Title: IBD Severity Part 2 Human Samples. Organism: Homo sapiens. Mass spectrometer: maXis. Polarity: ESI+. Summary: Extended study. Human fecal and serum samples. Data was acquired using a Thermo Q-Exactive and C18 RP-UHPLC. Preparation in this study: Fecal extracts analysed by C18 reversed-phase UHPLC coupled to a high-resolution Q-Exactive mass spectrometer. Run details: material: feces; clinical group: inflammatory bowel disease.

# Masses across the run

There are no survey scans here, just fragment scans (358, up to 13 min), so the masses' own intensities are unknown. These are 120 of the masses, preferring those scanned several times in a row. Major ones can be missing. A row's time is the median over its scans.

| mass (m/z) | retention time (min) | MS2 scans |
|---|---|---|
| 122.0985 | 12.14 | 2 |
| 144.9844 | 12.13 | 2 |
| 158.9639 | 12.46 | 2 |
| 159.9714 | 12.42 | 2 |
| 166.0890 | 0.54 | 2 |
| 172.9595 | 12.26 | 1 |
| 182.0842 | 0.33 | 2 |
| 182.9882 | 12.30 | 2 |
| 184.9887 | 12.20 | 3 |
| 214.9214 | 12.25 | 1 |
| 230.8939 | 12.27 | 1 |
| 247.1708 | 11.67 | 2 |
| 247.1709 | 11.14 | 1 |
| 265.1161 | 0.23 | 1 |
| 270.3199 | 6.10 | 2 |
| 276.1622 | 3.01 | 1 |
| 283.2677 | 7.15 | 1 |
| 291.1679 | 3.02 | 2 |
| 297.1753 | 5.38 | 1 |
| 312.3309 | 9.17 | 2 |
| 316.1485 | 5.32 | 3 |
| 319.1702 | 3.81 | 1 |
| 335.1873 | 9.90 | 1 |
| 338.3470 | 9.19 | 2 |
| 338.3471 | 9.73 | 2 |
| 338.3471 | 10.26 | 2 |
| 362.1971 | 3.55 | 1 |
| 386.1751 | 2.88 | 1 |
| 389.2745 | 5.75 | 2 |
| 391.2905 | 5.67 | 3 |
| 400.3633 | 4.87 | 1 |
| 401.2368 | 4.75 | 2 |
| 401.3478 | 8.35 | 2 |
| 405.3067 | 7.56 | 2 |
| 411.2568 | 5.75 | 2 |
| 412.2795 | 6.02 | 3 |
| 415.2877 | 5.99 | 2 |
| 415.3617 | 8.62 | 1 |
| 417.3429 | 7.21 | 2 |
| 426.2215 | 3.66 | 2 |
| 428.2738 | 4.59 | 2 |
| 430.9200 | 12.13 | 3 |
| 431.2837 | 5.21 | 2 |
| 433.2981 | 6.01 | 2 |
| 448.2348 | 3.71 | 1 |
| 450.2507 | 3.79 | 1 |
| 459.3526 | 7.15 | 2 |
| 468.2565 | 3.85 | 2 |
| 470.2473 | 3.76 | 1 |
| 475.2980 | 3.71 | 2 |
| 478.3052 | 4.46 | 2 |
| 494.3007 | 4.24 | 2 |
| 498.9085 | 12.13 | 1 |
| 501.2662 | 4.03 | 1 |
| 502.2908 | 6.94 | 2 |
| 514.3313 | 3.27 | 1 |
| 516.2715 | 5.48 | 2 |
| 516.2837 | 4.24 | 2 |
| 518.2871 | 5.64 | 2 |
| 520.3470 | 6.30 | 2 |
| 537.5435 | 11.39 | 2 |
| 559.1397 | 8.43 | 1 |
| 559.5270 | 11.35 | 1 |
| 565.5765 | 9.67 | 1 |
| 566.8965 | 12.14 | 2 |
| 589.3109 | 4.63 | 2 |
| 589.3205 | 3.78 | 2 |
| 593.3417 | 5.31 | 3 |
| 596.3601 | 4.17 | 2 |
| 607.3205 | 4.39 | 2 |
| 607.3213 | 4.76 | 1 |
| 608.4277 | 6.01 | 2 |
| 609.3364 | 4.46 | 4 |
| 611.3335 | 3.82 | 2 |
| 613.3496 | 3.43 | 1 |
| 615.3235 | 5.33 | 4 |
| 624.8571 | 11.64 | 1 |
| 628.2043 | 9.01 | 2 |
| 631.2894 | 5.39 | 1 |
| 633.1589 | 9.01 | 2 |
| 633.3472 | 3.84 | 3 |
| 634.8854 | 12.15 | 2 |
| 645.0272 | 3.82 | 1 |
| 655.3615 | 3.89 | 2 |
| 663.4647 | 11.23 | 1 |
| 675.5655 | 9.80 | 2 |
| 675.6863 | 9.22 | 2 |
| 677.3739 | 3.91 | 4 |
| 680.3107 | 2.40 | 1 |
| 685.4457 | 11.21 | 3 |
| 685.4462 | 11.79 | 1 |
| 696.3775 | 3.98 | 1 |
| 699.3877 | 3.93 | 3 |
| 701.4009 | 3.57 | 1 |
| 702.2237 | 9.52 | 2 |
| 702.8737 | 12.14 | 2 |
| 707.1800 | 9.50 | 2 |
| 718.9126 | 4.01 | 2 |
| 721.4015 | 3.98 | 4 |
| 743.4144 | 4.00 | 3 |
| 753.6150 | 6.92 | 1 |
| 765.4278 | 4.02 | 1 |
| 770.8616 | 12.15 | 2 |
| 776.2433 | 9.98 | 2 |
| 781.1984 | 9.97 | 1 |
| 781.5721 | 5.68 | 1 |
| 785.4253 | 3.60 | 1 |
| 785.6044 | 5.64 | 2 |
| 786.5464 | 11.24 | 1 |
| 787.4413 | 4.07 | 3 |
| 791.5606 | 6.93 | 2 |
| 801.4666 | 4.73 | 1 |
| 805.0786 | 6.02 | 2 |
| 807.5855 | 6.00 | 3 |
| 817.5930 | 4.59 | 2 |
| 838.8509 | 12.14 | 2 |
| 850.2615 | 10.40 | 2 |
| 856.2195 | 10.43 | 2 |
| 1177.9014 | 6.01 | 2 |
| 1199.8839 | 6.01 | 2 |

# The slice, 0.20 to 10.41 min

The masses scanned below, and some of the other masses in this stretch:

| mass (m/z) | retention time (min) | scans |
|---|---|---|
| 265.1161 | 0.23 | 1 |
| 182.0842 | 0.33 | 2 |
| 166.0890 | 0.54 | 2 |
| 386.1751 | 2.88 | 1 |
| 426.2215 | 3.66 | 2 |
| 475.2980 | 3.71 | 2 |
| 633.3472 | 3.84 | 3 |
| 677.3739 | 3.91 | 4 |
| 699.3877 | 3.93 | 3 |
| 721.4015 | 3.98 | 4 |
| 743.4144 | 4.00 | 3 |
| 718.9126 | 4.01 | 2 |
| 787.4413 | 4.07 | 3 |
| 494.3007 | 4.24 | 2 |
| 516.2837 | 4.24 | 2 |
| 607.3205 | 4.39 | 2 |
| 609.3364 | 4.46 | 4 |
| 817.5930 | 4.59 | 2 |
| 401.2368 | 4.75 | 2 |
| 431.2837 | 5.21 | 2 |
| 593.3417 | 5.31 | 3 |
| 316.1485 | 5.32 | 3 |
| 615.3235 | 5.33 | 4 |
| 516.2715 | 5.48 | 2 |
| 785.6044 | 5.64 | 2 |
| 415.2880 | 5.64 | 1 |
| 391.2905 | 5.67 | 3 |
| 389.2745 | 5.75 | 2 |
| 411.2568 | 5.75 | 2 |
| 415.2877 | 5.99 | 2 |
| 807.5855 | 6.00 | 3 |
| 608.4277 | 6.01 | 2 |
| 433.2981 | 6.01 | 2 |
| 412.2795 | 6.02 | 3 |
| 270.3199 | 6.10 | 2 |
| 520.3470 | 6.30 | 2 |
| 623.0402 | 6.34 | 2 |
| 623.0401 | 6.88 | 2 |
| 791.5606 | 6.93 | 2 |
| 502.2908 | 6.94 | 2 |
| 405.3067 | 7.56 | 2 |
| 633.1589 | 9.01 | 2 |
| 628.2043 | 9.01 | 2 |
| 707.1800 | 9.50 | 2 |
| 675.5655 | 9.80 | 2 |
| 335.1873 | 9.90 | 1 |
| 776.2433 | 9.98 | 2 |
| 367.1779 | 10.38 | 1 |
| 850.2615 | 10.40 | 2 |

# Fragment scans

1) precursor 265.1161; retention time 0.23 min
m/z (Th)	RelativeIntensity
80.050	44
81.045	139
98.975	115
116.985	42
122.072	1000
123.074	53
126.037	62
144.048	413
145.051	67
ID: Ion formula probably C12H17N4OS+. This scan alone may not settle the call.

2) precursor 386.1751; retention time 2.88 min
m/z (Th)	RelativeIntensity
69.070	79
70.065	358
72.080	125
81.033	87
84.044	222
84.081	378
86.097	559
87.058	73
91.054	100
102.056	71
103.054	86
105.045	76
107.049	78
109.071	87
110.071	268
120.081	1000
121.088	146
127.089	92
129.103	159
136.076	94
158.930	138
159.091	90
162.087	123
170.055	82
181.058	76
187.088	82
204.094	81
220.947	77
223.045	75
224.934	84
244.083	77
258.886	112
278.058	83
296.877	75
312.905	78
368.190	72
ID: Assigned product ions: 120.081 C8H10N+, 86.097 C5H12N+. Likely formula C17H27N3O5S ([M+H]+, ion C17H28N3O5S+).
Ranked candidates for C17H27N3O5S [M+H]+: CC(C)CC(N)C(=O)NC(Cc1ccccc1)C(=O)NCCS(=O)(=O)O (in silico) (6%); CC(C)CC(NC(=O)C(N)Cc1ccccc1)C(=O)NCCS(=O)(=O)O (in silico) (4%); other (90%)

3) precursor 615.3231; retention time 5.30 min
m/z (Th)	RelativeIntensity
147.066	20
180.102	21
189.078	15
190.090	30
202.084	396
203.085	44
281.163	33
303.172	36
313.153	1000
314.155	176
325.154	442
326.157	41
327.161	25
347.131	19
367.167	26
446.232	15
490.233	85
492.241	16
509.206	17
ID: [M+Na]+ of C33H44N4O6; best candidate, uncertain: Urobilinogen, CCC1=C(C)C(Cc2[nH]c(Cc3[nH]c(CC4NC(=O)C(C)=C4CC)c(C)c3CCC(=O)O)c(CCC(=O)O)c2C)NC1=O. Likely class: Tetrapyrroles and derivatives. This scan alone may not settle the call.
Ranked candidates for C33H44N4O6 [M+Na]+: Urobilinogen, CCC1=C(C)C(Cc2[nH]c(Cc3[nH]c(CC4NC(=O)C(C)=C4CC)c(C)c3CCC(=O)O)c(CCC(=O)O)c2C)NC1=O (61%); CCC1=C(C)C(Cc2[nH]c(Cc3[nH]c(CC4NC(=O)C(CC)=C4C)c(C)c3CCC(=O)O)c(CCC(=O)O)c2C)NC1=O (6%); other (33%)

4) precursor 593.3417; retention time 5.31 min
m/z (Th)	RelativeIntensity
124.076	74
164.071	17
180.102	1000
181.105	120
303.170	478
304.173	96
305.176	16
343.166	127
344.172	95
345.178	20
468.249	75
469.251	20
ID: Appears at about the same time as scan 3, and together they fit one molecule, C33H44N4O6, as [M+Na]+ there and [M+H]+ here. So this ion is probably C33H45N4O6+.
Ranked candidates for C33H44N4O6 [M+H]+: Urobilinogen, CCC1=C(C)C(Cc2[nH]c(Cc3[nH]c(CC4NC(=O)C(C)=C4CC)c(C)c3CCC(=O)O)c(CCC(=O)O)c2C)NC1=O (34%); CCC1=C(C)C(Cc2[nH]c(Cc3[nH]c(CC4NC(=O)C(CC)=C4C)c(C)c3CCC(=O)O)c(CCC(=O)O)c2C)NC1=O (4%); other (62%)

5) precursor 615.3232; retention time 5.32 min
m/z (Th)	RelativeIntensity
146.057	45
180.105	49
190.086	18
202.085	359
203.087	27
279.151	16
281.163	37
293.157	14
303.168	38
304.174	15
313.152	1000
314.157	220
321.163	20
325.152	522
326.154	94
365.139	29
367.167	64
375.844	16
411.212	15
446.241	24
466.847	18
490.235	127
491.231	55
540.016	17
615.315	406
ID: [M+Na]+ of C33H44N4O6; best candidate, uncertain: Urobilinogen, CCC1=C(C)C(Cc2[nH]c(Cc3[nH]c(CC4NC(=O)C(C)=C4CC)c(C)c3CCC(=O)O)c(CCC(=O)O)c2C)NC1=O. This scan alone may not settle the call.
Ranked candidates for C33H44N4O6 [M+Na]+: Urobilinogen, CCC1=C(C)C(Cc2[nH]c(Cc3[nH]c(CC4NC(=O)C(C)=C4CC)c(C)c3CCC(=O)O)c(CCC(=O)O)c2C)NC1=O (57%); CCC1=C(C)C(Cc2[nH]c(Cc3[nH]c(CC4NC(=O)C(CC)=C4C)c(C)c3CCC(=O)O)c(CCC(=O)O)c2C)NC1=O (6%); other (37%)

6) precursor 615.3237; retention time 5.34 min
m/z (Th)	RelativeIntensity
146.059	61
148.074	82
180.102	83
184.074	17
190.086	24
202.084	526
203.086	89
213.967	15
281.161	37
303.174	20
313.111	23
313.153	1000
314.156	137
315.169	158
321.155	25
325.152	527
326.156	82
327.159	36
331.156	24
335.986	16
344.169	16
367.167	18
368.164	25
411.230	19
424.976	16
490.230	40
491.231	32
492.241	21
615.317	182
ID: [M+Na]+ of C33H44N4O6; best candidate, uncertain: Urobilinogen, CCC1=C(C)C(Cc2[nH]c(Cc3[nH]c(CC4NC(=O)C(C)=C4CC)c(C)c3CCC(=O)O)c(CCC(=O)O)c2C)NC1=O. This scan alone may not settle the call.
Ranked candidates for C33H44N4O6 [M+Na]+: Urobilinogen, CCC1=C(C)C(Cc2[nH]c(Cc3[nH]c(CC4NC(=O)C(C)=C4CC)c(C)c3CCC(=O)O)c(CCC(=O)O)c2C)NC1=O (57%); CCC1=C(C)C(Cc2[nH]c(Cc3[nH]c(CC4NC(=O)C(CC)=C4C)c(C)c3CCC(=O)O)c(CCC(=O)O)c2C)NC1=O (6%); other (37%)

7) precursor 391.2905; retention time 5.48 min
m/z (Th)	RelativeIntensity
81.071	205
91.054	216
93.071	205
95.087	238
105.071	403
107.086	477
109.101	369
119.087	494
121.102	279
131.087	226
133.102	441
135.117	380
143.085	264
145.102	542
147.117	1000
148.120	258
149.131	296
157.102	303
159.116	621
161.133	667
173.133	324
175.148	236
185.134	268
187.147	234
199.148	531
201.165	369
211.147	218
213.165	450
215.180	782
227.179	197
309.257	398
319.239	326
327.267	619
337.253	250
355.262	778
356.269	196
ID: Likely formula C24H38O4 ([M+H]+, ion C24H39O4+). Likely class: Steroids and steroid derivatives.

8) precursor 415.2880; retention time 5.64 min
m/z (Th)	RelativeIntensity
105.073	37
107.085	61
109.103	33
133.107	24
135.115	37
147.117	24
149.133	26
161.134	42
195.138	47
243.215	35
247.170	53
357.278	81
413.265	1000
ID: Ion formula probably C24H40NaO4+. This scan alone may not settle the call.

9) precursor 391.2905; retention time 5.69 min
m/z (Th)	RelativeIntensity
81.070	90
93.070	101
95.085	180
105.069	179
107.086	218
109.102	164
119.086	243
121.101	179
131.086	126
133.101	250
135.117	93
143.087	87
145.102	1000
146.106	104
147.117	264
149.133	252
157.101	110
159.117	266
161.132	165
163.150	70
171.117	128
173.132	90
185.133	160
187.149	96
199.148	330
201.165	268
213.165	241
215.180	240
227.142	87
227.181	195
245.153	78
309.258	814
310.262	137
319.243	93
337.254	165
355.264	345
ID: Likely formula C24H38O4 ([M+H]+, ion C24H39O4+). Likely class: Steroids and steroid derivatives. This scan alone may not settle the call.

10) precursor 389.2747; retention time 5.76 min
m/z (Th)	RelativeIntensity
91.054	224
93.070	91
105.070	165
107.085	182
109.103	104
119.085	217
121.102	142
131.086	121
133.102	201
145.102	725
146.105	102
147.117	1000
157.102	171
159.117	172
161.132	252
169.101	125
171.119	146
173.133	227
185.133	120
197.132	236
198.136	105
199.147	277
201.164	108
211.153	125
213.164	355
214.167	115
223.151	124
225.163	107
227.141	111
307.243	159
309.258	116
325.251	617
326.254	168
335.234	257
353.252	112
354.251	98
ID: Assigned product ions: 325.251 C23H33O+, 213.164 C16H21+, 147.117 C11H15+, 145.102 C11H13+. [M+H]+ of C24H36O4; best candidate, uncertain: 3,12-Diketocholanic acid, CC(CCC(=O)O)C1CCC2C3CCC4CC(=O)CCC4(C)C3CC(=O)C12C. Likely class: Steroids and steroid derivatives.
Ranked candidates for C24H36O4 [M+H]+: 3,12-Diketocholanic acid, CC(CCC(=O)O)C1CCC2C3CCC4CC(=O)CCC4(C)C3CC(=O)C12C (67%); 7,12-Dioxo-5beta-cholan-24-oic acid, CC(CCC(=O)O)C1CCC2C3C(=O)CC4CCCCC4(C)C3CC(=O)C12C (3%); other (30%)

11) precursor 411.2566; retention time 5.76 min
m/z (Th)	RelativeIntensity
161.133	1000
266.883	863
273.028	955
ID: Appears at about the same time as scan 10, and the two masses fit one molecule, C24H36O4, as [M+H]+ there and [M+Na]+ here. The ion is then C24H36NaO4+.

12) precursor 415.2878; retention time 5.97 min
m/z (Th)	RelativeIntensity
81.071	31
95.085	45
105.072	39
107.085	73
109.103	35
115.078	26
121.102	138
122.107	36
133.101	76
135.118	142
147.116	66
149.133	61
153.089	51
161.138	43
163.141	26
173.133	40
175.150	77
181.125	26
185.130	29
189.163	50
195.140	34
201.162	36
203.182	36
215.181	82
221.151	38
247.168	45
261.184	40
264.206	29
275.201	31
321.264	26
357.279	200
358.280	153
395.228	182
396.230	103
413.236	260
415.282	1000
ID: Ion formula probably C24H40NaO4+. Likely class: Steroids and steroid derivatives. This scan alone may not settle the call.

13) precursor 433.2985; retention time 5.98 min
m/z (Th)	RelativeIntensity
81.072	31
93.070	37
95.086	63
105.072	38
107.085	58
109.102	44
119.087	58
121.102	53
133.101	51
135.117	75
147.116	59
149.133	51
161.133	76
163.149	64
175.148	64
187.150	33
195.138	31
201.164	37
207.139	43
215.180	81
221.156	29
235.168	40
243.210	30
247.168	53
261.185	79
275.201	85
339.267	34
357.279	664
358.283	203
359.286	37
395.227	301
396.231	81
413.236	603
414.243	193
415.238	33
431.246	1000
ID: Ion formula probably C24H42NaO5+. Another ion of the same compound would help confirm this. Some main peaks are unassigned, so the spectrum may be mixed.

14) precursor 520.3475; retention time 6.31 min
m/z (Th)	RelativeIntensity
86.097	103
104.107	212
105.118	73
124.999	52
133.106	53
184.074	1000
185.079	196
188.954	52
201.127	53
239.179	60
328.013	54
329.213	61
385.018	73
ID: Probably LPC 18:2, C26H50NO7P, as [M+H]+.

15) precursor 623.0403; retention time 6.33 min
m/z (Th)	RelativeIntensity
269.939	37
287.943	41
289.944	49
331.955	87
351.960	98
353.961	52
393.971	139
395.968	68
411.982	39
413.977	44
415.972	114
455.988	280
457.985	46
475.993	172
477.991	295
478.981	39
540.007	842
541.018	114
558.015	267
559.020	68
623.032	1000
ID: Reads as inorganic or metal-containing ion. This scan alone may not settle the call.

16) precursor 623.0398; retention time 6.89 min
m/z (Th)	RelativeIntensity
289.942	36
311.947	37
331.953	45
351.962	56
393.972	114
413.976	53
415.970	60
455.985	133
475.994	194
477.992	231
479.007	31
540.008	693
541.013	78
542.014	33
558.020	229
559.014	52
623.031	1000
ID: Reads as inorganic or metal-containing ion. This scan alone may not settle the call.

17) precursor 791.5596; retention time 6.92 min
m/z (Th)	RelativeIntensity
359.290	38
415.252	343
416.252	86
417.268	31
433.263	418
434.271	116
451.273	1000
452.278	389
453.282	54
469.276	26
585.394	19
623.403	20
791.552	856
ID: Ion formula probably C48H80KO6+. Another ion of the same compound would help confirm this. Some main peaks are unassigned, so the spectrum may be mixed.

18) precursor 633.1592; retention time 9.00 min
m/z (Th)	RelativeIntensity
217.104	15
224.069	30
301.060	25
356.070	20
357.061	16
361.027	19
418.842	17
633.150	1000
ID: Reads as siloxane background ion. This scan alone may not settle the call.

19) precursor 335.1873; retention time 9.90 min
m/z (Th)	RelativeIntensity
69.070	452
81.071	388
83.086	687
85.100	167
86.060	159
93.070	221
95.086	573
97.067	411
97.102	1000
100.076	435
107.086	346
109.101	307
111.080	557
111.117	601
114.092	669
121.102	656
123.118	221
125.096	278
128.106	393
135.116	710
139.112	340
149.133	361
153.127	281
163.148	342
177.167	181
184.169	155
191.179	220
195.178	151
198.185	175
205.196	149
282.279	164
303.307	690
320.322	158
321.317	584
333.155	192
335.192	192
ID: Ion formula probably C17H28NaO5+. This spectrum alone may not be enough to confirm it.

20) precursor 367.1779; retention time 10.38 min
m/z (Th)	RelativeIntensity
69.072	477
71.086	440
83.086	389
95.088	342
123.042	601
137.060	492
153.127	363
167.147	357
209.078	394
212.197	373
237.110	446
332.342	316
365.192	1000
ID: Ion formula probably C19H27O7+. This scan alone may not settle the call.
Ranked candidates for C19H28O8 [M+H-H2O]+: Artesunate, CC1CCC2C(C)C(OC(=O)CCC(=O)O)OC3OC4(C)CCC1C32OO4 (21%); other (79%)

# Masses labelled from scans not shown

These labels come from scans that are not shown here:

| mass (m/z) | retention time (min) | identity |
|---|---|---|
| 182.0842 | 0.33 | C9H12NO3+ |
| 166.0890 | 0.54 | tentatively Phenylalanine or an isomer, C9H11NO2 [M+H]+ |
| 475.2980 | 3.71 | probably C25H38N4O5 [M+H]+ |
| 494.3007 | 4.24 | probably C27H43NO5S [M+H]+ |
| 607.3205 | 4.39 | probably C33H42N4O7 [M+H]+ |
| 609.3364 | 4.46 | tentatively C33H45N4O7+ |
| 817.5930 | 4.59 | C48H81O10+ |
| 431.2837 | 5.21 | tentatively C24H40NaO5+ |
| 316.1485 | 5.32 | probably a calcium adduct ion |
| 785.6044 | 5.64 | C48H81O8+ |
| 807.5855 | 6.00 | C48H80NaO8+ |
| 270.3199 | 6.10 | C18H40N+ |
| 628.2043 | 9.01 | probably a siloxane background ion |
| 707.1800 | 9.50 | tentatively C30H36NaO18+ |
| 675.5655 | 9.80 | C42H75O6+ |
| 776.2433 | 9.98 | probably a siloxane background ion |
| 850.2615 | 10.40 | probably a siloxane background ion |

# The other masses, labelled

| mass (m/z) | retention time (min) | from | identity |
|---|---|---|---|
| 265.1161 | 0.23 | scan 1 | tentatively C12H17N4OS+ |
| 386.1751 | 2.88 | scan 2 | probably C17H27N3O5S [M+H]+ |
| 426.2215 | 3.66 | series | probably an ethoxylated polymer, in a series with steps of C2H4O |
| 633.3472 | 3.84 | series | probably an ethoxylated polymer, in a series with steps of C2H4O |
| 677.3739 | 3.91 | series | probably an ethoxylated polymer, in a series with steps of C2H4O |
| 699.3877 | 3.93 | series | probably an ethoxylated polymer, in a series with steps of C2H4O |
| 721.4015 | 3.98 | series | probably an ethoxylated polymer, in a series with steps of C2H4O |
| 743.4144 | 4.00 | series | probably an ethoxylated polymer, in a series with steps of C2H4O |
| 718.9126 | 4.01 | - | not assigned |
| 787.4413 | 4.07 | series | probably an ethoxylated polymer, in a series with steps of C2H4O |
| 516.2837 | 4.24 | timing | probably [M+Na]+ of the molecule that gives 494.3007 (C27H43NO5S) |
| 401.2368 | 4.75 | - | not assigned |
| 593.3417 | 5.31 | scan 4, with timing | probably [M+H]+ of the molecule that gives 615.3235 (tentatively Urobilinogen) |
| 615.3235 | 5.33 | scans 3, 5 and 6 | tentatively Urobilinogen, C33H44N4O6 [M+Na]+ |
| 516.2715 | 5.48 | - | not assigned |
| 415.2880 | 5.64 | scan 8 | tentatively C24H40NaO4+ |
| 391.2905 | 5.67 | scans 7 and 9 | probably C24H38O4 [M+H]+ |
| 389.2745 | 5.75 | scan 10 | tentatively 3,12-Diketocholanic acid, C24H36O4 [M+H]+ |
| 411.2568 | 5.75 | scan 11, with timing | probably [M+Na]+ of the molecule that gives 389.2745 (tentatively 3,12-Diketocholanic acid) |
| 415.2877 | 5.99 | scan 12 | tentatively C24H40NaO4+ |
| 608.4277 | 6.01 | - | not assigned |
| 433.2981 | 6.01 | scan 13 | tentatively C24H42NaO5+ (the spectrum may be mixed) |
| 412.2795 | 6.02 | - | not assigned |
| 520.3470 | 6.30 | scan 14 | likely LPC 18:2, C26H50NO7P [M+H]+ |
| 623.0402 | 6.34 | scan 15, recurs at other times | probably an inorganic or metal-containing ion (perhaps background, or a peak's tail) |
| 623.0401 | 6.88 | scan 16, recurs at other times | probably an inorganic or metal-containing ion (perhaps background, or a peak's tail) |
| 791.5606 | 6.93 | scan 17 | tentatively C48H80KO6+ (the spectrum may be mixed) |
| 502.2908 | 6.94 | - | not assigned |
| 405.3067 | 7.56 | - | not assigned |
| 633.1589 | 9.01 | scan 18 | probably a siloxane background ion |
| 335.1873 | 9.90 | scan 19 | tentatively C17H28NaO5+ |
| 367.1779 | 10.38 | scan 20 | tentatively C19H27O7+ |

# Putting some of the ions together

- At 4.24 min, 2 masses probably come from one molecule, C27H43NO5S: 494.3007 [M+H]+ and 516.2837 [M+Na]+.
- At 5.33 min, 2 masses probably come from one molecule, tentatively Urobilinogen (C33H44N4O6): 615.3235 [M+Na]+ and 593.3417 [M+H]+.
- At 5.75 min, 2 masses probably come from one molecule, tentatively 3,12-Diketocholanic acid (C24H36O4): 389.2745 [M+H]+ and 411.2568 [M+Na]+.